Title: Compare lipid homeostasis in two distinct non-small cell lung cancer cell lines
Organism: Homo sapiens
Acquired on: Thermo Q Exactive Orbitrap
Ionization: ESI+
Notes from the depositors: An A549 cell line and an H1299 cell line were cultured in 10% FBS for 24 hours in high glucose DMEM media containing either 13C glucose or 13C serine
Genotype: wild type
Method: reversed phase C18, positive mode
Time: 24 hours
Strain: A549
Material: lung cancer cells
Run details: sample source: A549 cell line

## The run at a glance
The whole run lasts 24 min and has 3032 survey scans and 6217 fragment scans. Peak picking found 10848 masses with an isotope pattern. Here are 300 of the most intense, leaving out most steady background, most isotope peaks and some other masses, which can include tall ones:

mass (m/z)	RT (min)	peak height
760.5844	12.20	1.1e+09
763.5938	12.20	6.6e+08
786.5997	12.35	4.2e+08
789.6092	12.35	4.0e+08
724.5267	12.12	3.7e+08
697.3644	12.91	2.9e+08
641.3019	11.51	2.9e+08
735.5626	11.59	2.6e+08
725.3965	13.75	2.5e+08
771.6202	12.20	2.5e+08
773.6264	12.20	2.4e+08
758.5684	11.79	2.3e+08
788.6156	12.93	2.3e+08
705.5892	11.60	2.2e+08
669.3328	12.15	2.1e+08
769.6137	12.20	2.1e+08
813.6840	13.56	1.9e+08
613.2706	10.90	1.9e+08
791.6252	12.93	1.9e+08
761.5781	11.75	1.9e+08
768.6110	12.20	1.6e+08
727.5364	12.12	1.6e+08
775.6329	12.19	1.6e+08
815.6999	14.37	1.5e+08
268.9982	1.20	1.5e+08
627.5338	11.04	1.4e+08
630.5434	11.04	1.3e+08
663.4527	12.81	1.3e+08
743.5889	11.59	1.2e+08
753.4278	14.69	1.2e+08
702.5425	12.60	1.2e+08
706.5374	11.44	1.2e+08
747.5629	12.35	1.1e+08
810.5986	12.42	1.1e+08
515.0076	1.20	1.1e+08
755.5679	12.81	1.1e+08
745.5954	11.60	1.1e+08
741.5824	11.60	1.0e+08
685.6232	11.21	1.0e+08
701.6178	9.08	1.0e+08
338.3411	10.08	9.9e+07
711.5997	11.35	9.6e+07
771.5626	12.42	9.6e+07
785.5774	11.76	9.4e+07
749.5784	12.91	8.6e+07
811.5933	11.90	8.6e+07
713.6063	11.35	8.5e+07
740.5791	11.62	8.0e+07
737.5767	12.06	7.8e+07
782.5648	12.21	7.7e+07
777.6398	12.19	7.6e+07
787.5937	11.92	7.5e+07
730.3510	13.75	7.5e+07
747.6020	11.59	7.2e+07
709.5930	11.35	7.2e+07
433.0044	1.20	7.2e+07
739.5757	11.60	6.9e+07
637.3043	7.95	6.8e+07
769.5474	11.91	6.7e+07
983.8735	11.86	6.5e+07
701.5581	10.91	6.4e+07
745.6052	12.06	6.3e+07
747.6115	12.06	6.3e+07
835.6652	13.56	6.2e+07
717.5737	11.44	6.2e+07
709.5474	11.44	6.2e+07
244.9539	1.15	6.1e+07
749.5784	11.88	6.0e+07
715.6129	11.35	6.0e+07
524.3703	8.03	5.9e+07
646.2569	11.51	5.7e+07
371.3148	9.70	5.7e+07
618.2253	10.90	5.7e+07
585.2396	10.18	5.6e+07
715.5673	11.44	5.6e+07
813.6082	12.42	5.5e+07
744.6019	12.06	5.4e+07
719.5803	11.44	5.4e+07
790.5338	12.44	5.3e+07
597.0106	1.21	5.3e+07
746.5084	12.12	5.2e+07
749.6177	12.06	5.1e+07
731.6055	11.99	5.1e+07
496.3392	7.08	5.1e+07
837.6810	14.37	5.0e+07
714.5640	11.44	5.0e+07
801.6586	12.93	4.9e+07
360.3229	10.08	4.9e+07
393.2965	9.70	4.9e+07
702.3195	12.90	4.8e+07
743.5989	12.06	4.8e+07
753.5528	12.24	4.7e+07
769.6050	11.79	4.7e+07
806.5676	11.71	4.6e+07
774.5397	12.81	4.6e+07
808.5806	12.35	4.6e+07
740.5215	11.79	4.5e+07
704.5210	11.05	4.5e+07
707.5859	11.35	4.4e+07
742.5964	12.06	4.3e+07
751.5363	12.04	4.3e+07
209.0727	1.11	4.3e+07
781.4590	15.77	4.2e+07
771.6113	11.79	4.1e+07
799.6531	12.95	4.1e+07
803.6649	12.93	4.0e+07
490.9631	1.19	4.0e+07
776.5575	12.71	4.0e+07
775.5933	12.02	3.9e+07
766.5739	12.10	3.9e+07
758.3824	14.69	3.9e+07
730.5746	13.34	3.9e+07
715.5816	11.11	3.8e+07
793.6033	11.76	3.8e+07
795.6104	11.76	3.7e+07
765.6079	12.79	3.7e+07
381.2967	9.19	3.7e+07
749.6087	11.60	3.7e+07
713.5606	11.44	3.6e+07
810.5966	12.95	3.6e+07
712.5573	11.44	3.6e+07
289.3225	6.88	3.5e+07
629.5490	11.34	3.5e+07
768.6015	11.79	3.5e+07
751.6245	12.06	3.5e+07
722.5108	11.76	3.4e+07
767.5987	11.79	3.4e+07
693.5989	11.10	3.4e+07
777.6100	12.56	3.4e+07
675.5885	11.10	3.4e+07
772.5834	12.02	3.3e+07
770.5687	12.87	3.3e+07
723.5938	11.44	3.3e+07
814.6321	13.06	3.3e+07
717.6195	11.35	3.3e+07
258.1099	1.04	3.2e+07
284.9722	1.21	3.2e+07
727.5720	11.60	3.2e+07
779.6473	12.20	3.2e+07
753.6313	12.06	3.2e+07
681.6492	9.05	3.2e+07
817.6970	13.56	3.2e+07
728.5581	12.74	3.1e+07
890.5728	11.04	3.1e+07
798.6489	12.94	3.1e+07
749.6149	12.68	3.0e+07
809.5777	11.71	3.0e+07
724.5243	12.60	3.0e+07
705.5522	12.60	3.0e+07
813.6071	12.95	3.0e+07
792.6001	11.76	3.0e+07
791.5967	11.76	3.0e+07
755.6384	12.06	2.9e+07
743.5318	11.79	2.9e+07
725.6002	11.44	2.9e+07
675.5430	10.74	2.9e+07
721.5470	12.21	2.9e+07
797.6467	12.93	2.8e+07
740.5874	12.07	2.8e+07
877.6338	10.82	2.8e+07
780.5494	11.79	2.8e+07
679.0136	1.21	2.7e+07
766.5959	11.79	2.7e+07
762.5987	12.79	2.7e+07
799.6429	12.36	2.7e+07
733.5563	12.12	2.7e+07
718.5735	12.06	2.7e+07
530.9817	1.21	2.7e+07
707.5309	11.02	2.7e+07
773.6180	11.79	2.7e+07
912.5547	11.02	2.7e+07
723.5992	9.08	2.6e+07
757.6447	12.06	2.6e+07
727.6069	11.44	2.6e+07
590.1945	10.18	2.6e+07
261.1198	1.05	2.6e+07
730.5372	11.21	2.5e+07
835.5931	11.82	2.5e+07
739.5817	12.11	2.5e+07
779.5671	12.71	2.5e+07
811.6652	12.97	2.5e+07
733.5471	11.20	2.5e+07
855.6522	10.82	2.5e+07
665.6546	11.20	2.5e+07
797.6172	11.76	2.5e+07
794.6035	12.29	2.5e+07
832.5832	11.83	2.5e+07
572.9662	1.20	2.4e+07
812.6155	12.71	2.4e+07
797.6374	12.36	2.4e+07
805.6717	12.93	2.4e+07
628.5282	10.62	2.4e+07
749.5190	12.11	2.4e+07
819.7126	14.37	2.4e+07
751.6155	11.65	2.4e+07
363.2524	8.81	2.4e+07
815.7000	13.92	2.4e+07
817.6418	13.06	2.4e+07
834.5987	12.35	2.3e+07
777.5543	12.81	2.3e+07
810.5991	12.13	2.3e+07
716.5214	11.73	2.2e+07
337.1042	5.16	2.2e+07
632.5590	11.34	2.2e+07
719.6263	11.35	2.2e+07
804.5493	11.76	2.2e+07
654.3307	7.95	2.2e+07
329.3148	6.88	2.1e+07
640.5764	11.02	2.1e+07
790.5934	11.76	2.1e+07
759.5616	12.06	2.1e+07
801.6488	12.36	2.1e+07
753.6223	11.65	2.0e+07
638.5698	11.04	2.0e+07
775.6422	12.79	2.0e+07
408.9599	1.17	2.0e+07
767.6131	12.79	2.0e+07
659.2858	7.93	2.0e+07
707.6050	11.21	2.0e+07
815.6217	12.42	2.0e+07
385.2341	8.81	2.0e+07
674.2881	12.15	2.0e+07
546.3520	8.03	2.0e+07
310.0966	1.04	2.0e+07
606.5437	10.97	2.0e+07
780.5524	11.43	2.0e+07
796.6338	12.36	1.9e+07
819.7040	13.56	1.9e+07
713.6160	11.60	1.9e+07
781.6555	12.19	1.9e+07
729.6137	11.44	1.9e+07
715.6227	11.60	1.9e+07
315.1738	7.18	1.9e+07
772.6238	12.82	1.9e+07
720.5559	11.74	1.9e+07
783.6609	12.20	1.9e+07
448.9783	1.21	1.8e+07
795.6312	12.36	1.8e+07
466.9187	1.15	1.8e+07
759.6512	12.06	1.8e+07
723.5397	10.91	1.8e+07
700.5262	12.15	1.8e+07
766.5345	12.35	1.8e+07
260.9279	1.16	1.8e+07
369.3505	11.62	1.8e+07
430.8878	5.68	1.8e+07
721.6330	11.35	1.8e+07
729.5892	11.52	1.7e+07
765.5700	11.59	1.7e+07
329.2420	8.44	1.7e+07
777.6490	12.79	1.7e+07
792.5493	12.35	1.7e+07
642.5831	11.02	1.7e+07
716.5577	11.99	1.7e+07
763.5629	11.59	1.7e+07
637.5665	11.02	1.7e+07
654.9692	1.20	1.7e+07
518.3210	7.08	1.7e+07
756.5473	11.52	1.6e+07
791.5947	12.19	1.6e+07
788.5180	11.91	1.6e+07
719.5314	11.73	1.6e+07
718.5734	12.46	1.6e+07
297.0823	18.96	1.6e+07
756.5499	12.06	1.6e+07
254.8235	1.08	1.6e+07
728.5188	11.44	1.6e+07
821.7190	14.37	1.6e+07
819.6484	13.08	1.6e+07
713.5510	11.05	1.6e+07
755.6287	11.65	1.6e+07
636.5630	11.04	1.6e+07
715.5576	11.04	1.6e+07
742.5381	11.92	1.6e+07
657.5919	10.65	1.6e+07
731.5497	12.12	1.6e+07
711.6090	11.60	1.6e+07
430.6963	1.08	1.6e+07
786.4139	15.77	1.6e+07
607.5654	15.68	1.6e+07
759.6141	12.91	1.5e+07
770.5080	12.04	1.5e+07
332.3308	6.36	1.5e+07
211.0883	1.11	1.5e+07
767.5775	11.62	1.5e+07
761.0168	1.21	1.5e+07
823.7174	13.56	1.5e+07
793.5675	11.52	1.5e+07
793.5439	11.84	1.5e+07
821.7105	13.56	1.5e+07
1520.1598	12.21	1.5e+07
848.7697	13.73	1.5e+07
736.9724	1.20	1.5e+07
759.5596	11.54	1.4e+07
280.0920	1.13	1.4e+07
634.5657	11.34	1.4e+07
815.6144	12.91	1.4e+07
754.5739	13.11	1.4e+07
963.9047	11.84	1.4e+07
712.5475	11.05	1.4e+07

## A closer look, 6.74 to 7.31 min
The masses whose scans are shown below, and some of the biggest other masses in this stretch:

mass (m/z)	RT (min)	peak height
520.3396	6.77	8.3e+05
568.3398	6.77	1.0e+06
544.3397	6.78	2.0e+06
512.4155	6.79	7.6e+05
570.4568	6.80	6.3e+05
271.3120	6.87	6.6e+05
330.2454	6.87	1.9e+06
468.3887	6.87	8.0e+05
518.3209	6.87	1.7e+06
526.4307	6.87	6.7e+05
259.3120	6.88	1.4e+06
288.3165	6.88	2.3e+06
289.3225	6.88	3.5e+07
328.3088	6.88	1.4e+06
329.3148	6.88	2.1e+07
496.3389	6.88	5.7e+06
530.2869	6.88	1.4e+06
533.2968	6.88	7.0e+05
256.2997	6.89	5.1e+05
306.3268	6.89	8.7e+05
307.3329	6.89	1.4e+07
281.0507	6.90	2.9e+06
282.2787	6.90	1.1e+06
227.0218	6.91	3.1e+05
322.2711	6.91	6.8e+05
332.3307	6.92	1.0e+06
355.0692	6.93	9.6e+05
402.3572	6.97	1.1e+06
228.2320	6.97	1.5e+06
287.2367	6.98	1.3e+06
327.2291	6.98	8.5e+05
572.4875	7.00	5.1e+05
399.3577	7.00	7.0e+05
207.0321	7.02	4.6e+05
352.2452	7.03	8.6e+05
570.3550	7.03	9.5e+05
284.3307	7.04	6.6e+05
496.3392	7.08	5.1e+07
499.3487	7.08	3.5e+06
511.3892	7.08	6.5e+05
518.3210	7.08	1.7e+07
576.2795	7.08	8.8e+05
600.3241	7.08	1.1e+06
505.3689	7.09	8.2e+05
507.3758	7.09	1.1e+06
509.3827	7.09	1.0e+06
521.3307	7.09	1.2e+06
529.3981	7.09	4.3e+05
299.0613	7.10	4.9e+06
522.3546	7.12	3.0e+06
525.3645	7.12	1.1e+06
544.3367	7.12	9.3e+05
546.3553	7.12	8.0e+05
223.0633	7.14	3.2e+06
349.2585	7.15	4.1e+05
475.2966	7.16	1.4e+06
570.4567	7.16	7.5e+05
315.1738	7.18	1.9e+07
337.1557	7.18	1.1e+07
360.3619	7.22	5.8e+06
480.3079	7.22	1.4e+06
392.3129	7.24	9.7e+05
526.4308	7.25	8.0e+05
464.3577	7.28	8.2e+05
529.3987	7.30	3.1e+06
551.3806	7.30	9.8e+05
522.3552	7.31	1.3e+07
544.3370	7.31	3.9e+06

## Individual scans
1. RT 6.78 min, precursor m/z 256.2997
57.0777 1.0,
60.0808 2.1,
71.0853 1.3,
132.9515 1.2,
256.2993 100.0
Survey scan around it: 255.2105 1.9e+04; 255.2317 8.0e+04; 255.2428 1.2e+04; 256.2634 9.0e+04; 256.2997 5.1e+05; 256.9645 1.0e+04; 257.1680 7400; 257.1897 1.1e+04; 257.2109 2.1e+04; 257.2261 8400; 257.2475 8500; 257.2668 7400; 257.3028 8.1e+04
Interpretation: Tentatively Trimethyltetradecylammonium, CCCCCCCCCCCCCC[N+](C)(C)C or a related isomer (C17H38N, [M]+). (p = 0.52). Class: Organonitrogen compounds.
Structure candidates for C17H38N [M]+, most likely first:
0.48 Trimethyltetradecylammonium, CCCCCCCCCCCCCC[N+](C)(C)C
0.52 something else
Annotated peaks:
m/z 60.0808 C3H10N+
m/z 71.0853 C5H11+
m/z 256.2993 C17H38N+ precursor

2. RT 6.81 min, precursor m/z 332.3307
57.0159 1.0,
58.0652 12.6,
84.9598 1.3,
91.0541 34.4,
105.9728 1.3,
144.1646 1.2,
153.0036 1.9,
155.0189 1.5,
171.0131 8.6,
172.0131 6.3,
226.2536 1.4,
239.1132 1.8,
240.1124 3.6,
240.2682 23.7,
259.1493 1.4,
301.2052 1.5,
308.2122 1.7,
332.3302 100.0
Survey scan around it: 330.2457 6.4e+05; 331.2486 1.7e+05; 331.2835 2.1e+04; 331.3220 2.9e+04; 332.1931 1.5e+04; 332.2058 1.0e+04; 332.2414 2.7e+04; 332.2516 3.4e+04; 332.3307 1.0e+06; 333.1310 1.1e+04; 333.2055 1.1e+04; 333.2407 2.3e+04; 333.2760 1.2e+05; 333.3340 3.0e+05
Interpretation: Tentatively Benzyl-dimethyl-tetradecylammonium, CCCCCCCCCCCCCC[N+](C)(C)Cc1ccccc1 or a related isomer (C23H42N, [M]+). (p = 0.62). Class: Benzene and substituted derivatives.
Annotated peaks:
m/z 58.0652 C3H8N+
m/z 91.0541 C7H7+
m/z 240.2682 C16H34N+ (C7H8 lost)
m/z 332.3302 C23H42N+ precursor

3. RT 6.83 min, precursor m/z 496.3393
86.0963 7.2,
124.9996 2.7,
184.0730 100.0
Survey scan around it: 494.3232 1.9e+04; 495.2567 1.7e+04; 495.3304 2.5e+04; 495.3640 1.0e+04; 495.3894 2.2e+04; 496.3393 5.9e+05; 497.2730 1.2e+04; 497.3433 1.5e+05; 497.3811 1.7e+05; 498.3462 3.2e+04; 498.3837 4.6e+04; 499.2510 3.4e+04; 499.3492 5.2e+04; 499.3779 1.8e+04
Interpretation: The ion is C24H51NO7P+. (p = 0.99). Class: Glycerophospholipids.
Annotated peaks:
m/z 86.0963 C5H12N+
m/z 184.0730 C5H15NO4P+

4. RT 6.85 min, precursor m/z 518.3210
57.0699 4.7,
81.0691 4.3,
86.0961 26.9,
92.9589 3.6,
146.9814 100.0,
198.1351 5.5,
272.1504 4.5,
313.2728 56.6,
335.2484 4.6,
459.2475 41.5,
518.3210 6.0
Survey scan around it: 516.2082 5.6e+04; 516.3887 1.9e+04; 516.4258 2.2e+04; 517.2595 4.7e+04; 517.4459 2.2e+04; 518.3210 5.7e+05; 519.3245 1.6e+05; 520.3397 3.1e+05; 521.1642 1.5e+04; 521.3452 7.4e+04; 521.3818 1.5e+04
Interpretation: A weak lead: LPC 16:0, C24H50NO7P, [M+Na]+. (p = 0.62).
Annotated peaks:
m/z 57.0699 C4H9+
m/z 81.0691 C6H9+
m/z 86.0961 C5H12N+
m/z 146.9814 C2H5NaO4P+
m/z 313.2728 C19H37O3+
m/z 459.2475 C21H41NaO7P+ (C3H9N lost)
m/z 518.3210 C24H50NNaO7P+ precursor

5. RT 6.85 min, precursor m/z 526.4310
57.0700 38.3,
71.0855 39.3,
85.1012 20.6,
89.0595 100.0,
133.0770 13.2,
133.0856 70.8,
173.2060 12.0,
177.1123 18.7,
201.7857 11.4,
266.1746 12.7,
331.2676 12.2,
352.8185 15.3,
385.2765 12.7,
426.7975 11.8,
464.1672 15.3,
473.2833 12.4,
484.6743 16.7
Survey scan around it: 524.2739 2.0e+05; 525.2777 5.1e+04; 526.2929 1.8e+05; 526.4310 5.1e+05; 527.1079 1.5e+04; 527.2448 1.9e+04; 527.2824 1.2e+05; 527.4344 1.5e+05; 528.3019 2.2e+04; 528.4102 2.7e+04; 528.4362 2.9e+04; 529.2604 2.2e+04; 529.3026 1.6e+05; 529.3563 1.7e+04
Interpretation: Tentatively CCCCCCCCCCCCCOCCOCCOCCOCCOCCOCCOCCO or a related isomer (C27H56O8, [M+NH4]+). (p = 0.66). Class: Organooxygen compounds.
Annotated peaks:
m/z 57.0700 C4H9+
m/z 71.0855 C5H11+
m/z 85.1012 C6H13+
m/z 266.1746 C15H24NO3+

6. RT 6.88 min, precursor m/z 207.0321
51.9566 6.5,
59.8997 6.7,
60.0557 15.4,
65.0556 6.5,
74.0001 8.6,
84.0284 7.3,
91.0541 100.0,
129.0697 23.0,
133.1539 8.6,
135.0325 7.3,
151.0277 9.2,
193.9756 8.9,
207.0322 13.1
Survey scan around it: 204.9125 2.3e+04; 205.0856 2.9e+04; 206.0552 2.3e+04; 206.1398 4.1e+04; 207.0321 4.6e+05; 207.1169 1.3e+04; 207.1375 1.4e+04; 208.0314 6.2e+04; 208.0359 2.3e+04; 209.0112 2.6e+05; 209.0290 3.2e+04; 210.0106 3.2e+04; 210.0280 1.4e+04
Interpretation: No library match. No formula scored well. Small ions: 91.0541 C7H7+. Often a marker: 91.0541 (benzyl or tropylium); isomers are possible.

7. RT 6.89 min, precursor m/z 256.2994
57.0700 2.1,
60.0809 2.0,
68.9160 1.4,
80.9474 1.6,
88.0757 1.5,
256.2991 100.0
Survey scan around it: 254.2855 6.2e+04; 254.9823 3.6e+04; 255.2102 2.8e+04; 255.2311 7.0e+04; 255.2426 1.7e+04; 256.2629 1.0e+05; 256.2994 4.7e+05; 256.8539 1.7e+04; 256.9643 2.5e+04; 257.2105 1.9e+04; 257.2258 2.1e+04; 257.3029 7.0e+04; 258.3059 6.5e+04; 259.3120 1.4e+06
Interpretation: Tentatively Trimethyltetradecylammonium, CCCCCCCCCCCCCC[N+](C)(C)C or a related isomer (C17H38N, [M]+).

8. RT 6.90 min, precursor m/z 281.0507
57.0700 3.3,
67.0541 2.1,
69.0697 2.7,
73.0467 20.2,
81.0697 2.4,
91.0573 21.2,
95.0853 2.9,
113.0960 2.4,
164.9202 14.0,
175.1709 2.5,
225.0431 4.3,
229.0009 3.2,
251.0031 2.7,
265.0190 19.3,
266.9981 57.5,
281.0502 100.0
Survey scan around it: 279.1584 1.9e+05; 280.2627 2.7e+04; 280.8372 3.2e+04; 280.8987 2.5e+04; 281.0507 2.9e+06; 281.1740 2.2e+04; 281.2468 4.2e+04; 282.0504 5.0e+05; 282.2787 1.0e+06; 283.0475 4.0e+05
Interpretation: Likely siloxane background ion. (p = 0.95)

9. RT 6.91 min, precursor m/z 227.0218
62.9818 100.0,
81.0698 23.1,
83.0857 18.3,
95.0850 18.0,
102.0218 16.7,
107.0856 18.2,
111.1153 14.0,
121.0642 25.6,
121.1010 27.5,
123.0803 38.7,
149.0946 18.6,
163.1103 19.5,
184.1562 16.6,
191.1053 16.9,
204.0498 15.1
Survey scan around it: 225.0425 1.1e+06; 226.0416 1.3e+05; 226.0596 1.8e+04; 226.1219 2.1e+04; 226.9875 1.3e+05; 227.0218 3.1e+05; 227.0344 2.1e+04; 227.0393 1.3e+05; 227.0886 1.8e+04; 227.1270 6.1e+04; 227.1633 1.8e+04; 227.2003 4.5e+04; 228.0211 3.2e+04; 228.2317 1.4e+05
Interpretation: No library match. No formula scored well. The spectrum may be mixed.

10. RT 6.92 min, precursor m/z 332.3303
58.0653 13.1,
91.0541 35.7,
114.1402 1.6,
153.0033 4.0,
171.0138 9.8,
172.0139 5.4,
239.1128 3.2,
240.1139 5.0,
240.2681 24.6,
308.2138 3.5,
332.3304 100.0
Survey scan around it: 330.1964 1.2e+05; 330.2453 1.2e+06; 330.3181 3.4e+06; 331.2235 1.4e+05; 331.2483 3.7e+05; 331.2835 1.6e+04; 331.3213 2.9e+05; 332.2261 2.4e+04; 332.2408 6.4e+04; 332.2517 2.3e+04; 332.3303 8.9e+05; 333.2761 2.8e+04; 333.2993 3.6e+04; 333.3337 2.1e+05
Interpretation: Tentatively Benzyl-dimethyl-tetradecylammonium, CCCCCCCCCCCCCC[N+](C)(C)Cc1ccccc1 or a related isomer (C23H42N, [M]+). (p = 0.62). Class: Benzene and substituted derivatives.
Annotated peaks:
m/z 58.0653 C3H8N+
m/z 91.0541 C7H7+
m/z 240.2681 C16H34N+ (C7H8 lost)
m/z 332.3304 C23H42N+ precursor

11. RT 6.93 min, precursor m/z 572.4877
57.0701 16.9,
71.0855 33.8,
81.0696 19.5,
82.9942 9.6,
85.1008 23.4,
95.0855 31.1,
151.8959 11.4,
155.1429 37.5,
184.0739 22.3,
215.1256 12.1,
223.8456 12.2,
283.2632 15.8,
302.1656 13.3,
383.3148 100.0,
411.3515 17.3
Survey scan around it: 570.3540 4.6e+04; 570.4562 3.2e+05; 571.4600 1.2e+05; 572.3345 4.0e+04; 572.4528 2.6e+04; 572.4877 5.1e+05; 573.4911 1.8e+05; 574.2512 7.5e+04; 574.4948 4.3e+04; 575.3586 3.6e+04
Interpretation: Level 3: TG 30:0 | C33H62O6 | [M+NH4]+. Only the total of carbons and double bonds is known.
Annotated peaks:
m/z 57.0701 C4H9+
m/z 71.0855 C5H11+
m/z 81.0696 C6H9+
m/z 85.1008 C6H13+
m/z 95.0855 C7H11+
m/z 155.1429 C10H19O+
m/z 283.2632 C18H35O2+
m/z 383.3148 C23H43O4+

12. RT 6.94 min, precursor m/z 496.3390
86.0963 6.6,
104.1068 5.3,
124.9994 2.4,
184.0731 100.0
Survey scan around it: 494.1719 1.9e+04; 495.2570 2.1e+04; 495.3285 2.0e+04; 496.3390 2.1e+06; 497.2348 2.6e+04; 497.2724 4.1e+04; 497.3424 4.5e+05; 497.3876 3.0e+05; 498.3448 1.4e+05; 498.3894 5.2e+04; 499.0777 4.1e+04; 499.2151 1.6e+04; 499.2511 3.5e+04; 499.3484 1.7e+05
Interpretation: Comes out with scan 4, and together they fit one molecule, C24H50NO7P, as [M+Na]+ there and [M+H]+ here. lysophosphatidylcholine; LPC 16:0; C24H50NO7P; [M+H]+.
Annotated peaks:
m/z 86.0963 C5H12N+
m/z 104.1068 C5H14NO+
m/z 184.0731 C5H15NO4P+

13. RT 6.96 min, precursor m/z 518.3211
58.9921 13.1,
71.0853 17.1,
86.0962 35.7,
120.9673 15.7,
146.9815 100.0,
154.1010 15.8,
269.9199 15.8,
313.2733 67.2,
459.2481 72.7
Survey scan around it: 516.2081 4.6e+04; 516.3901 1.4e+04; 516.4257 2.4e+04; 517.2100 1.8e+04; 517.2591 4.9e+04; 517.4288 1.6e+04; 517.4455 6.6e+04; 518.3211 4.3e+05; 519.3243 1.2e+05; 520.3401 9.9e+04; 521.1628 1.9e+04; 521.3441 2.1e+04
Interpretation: Comes out with scan 12, and together they fit one molecule, C24H50NO7P, as [M+H]+ there and [M+Na]+ here. A weak lead: LPC 16:0, C24H50NO7P, [M+Na]+. (p = 0.61).
Annotated peaks:
m/z 71.0853 C5H11+
m/z 86.0962 C5H12N+
m/z 120.9673 C2H2O4P+
m/z 146.9815 C2H5NaO4P+
m/z 313.2733 C19H37O3+
m/z 459.2481 C21H41NaO7P+ (C3H9N lost)

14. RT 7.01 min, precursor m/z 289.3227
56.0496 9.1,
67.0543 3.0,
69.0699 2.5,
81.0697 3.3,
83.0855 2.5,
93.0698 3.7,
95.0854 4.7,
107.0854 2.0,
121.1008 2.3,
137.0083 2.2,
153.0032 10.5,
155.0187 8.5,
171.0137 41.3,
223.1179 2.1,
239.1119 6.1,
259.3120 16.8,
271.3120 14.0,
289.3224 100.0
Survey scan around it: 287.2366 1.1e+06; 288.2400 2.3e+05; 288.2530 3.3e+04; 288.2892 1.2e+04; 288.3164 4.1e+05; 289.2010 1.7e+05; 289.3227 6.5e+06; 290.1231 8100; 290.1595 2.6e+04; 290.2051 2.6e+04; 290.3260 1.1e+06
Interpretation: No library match. No formula scored well. Losses from the precursor: H2O to 271.3120, CH2O to 259.3120. Small ions: 83.0855 C6H11+, 81.0697 C6H9+, 69.0699 C5H9+, 67.0543 C5H7+, 56.0496 C3H6N+.

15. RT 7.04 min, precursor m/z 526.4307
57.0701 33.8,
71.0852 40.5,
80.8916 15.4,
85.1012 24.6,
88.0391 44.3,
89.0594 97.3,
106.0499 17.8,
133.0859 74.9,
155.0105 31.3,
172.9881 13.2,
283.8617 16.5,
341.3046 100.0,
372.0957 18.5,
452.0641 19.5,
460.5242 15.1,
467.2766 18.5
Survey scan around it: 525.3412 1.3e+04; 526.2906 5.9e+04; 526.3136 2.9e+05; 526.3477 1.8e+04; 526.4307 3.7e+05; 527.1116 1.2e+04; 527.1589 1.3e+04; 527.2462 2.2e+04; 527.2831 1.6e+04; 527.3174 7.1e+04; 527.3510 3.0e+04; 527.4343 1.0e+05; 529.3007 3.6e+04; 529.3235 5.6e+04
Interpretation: The ion is C27H60NO8+. (p = 0.93) Class: Organooxygen compounds. The spectrum may be mixed.
Annotated peaks:
m/z 57.0701 C4H9+
m/z 71.0852 C5H11+
m/z 85.1012 C6H13+

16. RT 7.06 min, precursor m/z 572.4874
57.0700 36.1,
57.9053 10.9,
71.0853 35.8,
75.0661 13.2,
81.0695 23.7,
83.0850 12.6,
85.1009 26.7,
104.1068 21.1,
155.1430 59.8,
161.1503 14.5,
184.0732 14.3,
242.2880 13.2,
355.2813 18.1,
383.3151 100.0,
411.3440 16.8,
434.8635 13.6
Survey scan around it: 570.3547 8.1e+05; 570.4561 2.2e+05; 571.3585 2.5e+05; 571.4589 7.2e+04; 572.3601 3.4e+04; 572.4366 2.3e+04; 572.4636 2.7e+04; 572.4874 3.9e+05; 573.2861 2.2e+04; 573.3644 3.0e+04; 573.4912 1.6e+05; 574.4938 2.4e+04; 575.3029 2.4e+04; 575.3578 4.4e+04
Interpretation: The ion is C33H66NO6+. (p = 1.00). Class: Glycerolipids.
Annotated peaks:
m/z 57.0700 C4H9+
m/z 71.0853 C5H11+
m/z 81.0695 C6H9+
m/z 83.0850 C6H11+
m/z 85.1009 C6H13+
m/z 155.1430 C10H19O+
m/z 383.3151 C23H43O4+

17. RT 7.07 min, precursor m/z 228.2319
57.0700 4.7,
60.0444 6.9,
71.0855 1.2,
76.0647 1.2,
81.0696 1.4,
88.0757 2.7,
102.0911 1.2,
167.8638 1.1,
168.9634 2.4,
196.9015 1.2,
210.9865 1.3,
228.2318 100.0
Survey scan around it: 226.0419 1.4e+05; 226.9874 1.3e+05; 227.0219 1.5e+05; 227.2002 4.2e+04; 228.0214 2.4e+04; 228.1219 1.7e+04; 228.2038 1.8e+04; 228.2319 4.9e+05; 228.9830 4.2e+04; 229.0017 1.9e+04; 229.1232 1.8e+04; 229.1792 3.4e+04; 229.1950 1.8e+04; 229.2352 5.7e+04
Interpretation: C14H30NO+; most likely C14H29NO as [M+H]+. No structure assigned. (p = 0.86).
Structure candidates for C14H29NO [M+H]+, most likely first:
0.45 Tetradecanamide, CCCCCCCCCCCCCC(N)=O
0.06 N-dodecylacetamide, CCCCCCCCCCCCNC(C)=O
0.04 4-decylmorpholine, CCCCCCCCCCN1CCOCC1
0.45 something else
Annotated peaks:
m/z 57.0700 C4H9+
m/z 60.0444 C2H6NO+
m/z 71.0855 C5H11+
m/z 81.0696 C6H9+
m/z 88.0757 C4H10NO+
m/z 102.0911 C5H12NO+
m/z 228.2318 C14H30NO+ precursor

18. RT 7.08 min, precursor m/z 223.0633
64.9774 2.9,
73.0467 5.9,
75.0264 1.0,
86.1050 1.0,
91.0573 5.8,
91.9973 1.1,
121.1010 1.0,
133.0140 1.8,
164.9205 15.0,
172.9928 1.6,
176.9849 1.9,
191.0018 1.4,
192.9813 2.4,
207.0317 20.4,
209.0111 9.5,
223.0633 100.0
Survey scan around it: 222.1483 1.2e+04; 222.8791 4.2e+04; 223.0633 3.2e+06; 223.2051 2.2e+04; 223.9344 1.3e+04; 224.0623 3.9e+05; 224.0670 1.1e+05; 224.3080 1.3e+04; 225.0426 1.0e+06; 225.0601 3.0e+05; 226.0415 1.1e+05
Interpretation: Likely siloxane background ion. (p = 0.95)

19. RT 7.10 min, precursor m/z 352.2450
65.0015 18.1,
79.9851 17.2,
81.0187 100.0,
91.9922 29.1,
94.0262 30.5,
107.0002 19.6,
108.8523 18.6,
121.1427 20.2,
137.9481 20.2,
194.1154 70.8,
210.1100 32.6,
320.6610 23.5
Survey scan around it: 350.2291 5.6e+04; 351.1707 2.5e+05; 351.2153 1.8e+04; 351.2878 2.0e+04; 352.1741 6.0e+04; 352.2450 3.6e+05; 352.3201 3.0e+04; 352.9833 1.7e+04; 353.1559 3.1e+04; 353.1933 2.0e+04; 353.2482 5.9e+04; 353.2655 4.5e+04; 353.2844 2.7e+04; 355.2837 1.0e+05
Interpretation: C18H35NNaO4+; most likely C18H35NO4 as [M+Na]+. No structure assigned. A better scan would help confirm this. (p = 0.72).
Structure candidates for C18H35NO4 [M+Na]+, most likely first:
0.14 CCCCCCCCC1OOC(CCCCCCCC(N)=O)O1 (in silico)
0.86 something else
Annotated peaks:
m/z 65.0015 C4HO+
m/z 94.0262 C3H5NNaO+
m/z 194.1154 C9H17NNaO2+
m/z 210.1100 C9H17NNaO3+

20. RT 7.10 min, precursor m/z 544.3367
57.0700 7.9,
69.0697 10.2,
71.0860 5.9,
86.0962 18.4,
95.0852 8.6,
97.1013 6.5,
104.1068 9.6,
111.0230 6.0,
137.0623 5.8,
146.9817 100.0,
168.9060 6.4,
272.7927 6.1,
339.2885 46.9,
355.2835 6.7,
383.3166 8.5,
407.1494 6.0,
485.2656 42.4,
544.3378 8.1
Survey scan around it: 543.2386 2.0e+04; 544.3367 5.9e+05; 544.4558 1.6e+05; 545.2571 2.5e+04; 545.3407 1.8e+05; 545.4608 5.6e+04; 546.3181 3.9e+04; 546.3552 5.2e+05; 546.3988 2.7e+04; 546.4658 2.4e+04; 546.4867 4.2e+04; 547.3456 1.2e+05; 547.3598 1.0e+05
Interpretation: A weak lead: LPC 18:1, C26H52NO7P, [M+Na]+. (p = 0.54).
Annotated peaks:
m/z 57.0700 C4H9+
m/z 69.0697 C5H9+
m/z 71.0860 C5H11+
m/z 86.0962 C5H12N+
m/z 95.0852 C7H11+
m/z 97.1013 C7H13+
m/z 104.1068 C5H14NO+
m/z 146.9817 C2H5NaO4P+
m/z 339.2885 C21H39O3+
m/z 355.2835 C21H39O4+
m/z 383.3166 C23H43O4+
m/z 544.3378 C26H52NNaO7P+ precursor

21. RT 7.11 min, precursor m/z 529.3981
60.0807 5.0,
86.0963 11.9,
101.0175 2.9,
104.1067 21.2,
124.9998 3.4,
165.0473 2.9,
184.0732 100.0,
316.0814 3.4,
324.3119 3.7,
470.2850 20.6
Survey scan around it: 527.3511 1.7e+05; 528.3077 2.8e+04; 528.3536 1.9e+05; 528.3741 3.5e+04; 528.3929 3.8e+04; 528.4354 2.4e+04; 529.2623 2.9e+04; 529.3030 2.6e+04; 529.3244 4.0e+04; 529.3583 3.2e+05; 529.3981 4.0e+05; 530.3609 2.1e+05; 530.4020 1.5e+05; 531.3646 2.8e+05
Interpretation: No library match. Tentative formulas, best first: C32H53N2O4+ 0.18. Small ions: 104.1067 C5H14NO+, 86.0963 C5H12N+, 60.0807 C3H10N+. Often a marker: 104.1067 (choline); isomers are possible. The spectrum may be mixed.

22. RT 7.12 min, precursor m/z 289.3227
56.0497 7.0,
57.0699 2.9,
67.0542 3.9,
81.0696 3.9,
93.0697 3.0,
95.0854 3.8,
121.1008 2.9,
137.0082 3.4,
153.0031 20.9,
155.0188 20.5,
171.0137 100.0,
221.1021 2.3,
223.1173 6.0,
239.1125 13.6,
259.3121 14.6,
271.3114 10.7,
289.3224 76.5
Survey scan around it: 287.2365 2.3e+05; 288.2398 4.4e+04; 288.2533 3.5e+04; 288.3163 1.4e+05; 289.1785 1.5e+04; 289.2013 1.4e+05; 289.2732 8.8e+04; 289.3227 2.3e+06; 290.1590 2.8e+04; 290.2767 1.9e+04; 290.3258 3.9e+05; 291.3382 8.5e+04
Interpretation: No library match. No formula scored well. Losses from the precursor: H2O to 271.3114, CH2O to 259.3121. Small ions: 56.0497 C3H6N+.

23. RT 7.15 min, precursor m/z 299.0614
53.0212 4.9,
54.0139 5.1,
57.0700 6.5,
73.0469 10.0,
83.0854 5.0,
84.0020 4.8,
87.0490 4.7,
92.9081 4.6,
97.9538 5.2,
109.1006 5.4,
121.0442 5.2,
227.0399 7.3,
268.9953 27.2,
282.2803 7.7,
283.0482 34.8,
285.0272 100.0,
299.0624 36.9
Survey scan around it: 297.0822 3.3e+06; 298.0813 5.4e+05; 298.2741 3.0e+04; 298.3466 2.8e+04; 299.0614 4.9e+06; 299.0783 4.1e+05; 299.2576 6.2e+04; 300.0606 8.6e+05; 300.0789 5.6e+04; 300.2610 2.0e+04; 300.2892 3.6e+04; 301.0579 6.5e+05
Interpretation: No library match. No formula scored well. Small ions: 57.0700 C4H9+.

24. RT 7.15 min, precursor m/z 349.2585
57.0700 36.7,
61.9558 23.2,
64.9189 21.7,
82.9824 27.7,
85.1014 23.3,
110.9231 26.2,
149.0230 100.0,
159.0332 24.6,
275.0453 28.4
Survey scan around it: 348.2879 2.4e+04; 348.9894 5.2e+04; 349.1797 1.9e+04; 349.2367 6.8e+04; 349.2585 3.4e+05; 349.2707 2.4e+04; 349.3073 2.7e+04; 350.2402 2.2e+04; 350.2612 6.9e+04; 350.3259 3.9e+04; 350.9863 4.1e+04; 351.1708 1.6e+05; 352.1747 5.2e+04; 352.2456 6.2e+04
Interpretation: Tentative composition C18H37O6+. A better scan would help confirm this.

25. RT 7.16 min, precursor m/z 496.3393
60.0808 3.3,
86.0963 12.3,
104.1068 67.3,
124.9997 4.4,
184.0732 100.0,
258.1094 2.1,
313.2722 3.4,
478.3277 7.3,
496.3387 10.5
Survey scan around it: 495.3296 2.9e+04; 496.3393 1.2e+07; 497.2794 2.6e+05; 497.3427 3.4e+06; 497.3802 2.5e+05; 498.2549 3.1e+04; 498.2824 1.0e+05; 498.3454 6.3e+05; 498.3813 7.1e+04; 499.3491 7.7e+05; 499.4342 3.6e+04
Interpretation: LPC 16:0, C24H50NO7P, [M+H]+; lysophosphatidylcholine by its class-specific fragments.
Annotated peaks:
m/z 86.0963 C5H12N+
m/z 104.1068 C5H14NO+
m/z 124.9997 C2H6O4P+
m/z 184.0732 C5H15NO4P+
m/z 478.3277 C24H49NO6P+ (H2O lost)
m/z 496.3387 C24H51NO7P+ precursor

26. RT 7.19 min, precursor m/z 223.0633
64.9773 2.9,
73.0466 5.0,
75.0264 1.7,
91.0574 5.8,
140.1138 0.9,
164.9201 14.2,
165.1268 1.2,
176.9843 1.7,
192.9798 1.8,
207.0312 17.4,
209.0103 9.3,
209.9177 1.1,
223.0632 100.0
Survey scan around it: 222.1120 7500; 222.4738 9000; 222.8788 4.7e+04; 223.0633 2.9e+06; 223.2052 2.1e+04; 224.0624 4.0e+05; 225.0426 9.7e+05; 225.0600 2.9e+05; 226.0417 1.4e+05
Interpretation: Likely siloxane background ion. (p = 0.95)

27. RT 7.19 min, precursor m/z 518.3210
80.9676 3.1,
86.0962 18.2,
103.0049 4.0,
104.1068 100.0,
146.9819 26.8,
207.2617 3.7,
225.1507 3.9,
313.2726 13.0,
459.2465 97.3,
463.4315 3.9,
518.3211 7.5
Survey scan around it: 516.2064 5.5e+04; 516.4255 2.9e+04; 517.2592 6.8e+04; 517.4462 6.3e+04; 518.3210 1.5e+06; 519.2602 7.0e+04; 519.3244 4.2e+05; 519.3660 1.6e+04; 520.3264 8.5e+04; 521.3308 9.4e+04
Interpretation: Elutes with scan 25, and together they fit one molecule, C24H50NO7P, as [M+H]+ there and [M+Na]+ here. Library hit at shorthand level: LPC 16:0 | C24H50NO7P | [M+Na]+. The spectrum gives chain length, not branching or attachment site. Compound class: lysophosphatidylcholine.
Annotated peaks:
m/z 86.0962 C5H12N+
m/z 104.1068 C5H14NO+
m/z 146.9819 C2H5NaO4P+
m/z 313.2726 C19H37O3+
m/z 459.2465 C21H41NaO7P+ (C3H9N lost)
m/z 518.3211 C24H50NNaO7P+ precursor

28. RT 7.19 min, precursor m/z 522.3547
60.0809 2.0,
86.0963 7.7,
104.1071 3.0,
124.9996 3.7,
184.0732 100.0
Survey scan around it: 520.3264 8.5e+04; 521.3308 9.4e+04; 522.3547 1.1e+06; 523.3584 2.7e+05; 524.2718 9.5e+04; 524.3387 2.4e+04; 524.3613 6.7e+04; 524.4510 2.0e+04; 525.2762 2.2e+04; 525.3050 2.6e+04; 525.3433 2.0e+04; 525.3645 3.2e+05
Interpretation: Comes out with scan 20, and the two masses fit one molecule, C26H52NO7P, as [M+Na]+ there and [M+H]+ here. Level 3: LPC 18:1 | C26H52NO7P | [M+H]+.
Annotated peaks:
m/z 86.0963 C5H12N+
m/z 184.0732 C5H15NO4P+

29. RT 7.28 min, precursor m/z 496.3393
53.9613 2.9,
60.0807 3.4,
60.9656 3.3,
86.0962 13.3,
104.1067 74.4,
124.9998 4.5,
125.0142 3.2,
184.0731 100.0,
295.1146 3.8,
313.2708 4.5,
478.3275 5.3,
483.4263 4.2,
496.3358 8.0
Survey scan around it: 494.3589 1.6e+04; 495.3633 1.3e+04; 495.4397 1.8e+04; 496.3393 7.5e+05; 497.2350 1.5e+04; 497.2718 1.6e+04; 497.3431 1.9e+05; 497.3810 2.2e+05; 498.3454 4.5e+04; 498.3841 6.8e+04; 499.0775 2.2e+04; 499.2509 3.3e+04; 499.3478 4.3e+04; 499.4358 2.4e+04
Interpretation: [M+H]+ of LPC 16:0, C24H50NO7P (rule-based lipid annotation).
Annotated peaks:
m/z 86.0962 C5H12N+
m/z 104.1067 C5H14NO+
m/z 124.9998 C2H6O4P+
m/z 184.0731 C5H15NO4P+
m/z 478.3275 C24H49NO6P+ (H2O lost)
m/z 496.3358 C24H51NO7P+ precursor

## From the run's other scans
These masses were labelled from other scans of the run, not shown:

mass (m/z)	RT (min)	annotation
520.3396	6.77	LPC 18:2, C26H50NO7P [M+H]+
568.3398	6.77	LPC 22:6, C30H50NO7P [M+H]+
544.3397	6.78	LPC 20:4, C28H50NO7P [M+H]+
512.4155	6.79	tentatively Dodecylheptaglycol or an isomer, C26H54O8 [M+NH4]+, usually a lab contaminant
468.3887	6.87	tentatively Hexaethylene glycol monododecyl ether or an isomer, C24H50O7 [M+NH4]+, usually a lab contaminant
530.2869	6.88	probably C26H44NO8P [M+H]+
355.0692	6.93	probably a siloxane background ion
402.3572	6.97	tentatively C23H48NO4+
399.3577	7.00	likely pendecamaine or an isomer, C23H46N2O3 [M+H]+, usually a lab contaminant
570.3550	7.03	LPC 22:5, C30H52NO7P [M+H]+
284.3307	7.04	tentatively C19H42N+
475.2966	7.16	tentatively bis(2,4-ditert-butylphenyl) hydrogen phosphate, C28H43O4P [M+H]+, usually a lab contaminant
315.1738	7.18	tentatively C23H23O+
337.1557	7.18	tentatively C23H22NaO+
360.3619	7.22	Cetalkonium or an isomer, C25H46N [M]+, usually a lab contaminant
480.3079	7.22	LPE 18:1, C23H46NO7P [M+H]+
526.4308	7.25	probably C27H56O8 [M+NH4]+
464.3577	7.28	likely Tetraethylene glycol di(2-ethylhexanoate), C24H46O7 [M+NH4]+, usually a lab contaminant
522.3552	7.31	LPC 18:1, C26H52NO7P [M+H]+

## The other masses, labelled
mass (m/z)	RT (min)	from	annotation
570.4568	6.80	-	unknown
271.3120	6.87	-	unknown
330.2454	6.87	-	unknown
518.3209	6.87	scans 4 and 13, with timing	probably [M+Na]+ of the molecule that gives 496.3389 (LPC 16:0)
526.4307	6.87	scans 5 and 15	tentatively CCCCCCCCCCCCCOCCOCCOCCOCCOCCOCCOCCO or an isomer, C27H56O8 [M+NH4]+, usually a lab contaminant
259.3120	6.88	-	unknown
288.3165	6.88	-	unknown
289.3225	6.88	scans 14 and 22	unknown
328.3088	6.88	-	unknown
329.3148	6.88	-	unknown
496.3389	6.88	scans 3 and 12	LPC 16:0, C24H50NO7P [M+H]+
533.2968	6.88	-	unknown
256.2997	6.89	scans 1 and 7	tentatively Trimethyltetradecylammonium or an isomer, C17H38N [M]+, usually a lab contaminant
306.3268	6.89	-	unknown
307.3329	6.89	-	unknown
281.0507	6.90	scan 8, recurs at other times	probably a siloxane background ion (perhaps background, or a peak's tail)
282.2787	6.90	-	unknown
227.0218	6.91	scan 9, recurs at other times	unknown (perhaps background, or a peak's tail)
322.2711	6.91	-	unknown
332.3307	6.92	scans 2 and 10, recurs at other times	tentatively Benzyl-dimethyl-tetradecylammonium or an isomer, C23H42N [M]+, usually a lab contaminant (perhaps background, or a peak's tail)
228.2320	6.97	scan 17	probably C14H29NO [M+H]+
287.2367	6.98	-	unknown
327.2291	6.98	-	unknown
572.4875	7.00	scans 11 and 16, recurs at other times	TG 30:0, C33H62O6 [M+NH4]+ (perhaps background, or a peak's tail)
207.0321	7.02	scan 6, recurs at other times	unknown (perhaps background, or a peak's tail)
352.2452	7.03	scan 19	probably C18H35NO4 [M+Na]+
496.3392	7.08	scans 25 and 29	LPC 16:0, C24H50NO7P [M+H]+
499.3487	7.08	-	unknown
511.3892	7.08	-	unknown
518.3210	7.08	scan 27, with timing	probably [M+Na]+ of the molecule that gives 496.3392 (LPC 16:0)
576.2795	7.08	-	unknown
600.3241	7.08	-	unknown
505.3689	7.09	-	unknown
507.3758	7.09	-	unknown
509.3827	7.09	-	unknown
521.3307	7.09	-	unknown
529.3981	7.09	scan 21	unknown
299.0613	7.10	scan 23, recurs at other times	unknown (perhaps background, or a peak's tail)
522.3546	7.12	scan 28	LPC 18:1, C26H52NO7P [M+H]+
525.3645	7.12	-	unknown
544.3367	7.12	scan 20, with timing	probably [M+Na]+ of the molecule that gives 522.3546 (LPC 18:1)
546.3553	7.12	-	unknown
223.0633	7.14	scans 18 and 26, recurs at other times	probably a siloxane background ion (perhaps background, or a peak's tail)
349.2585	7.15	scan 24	tentatively C18H37O6+
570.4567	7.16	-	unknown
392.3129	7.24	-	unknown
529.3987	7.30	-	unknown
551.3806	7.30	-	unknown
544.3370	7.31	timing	probably [M+Na]+ of the molecule that gives 522.3552 (LPC 18:1)

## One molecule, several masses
- At 6.88 min, 2 masses probably come from one molecule, LPC 16:0 (C24H50NO7P): 496.3389 [M+H]+ and 518.3209 [M+Na]+.
- At 7.08 min, 2 masses probably come from one molecule, LPC 16:0 (C24H50NO7P): 496.3392 [M+H]+ and 518.3210 [M+Na]+.
- At 7.12 min, 2 masses probably come from one molecule, LPC 18:1 (C26H52NO7P): 522.3546 [M+H]+ and 544.3367 [M+Na]+.
- At 7.31 min, 2 masses probably come from one molecule, LPC 18:1 (C26H52NO7P): 522.3552 [M+H]+ and 544.3370 [M+Na]+.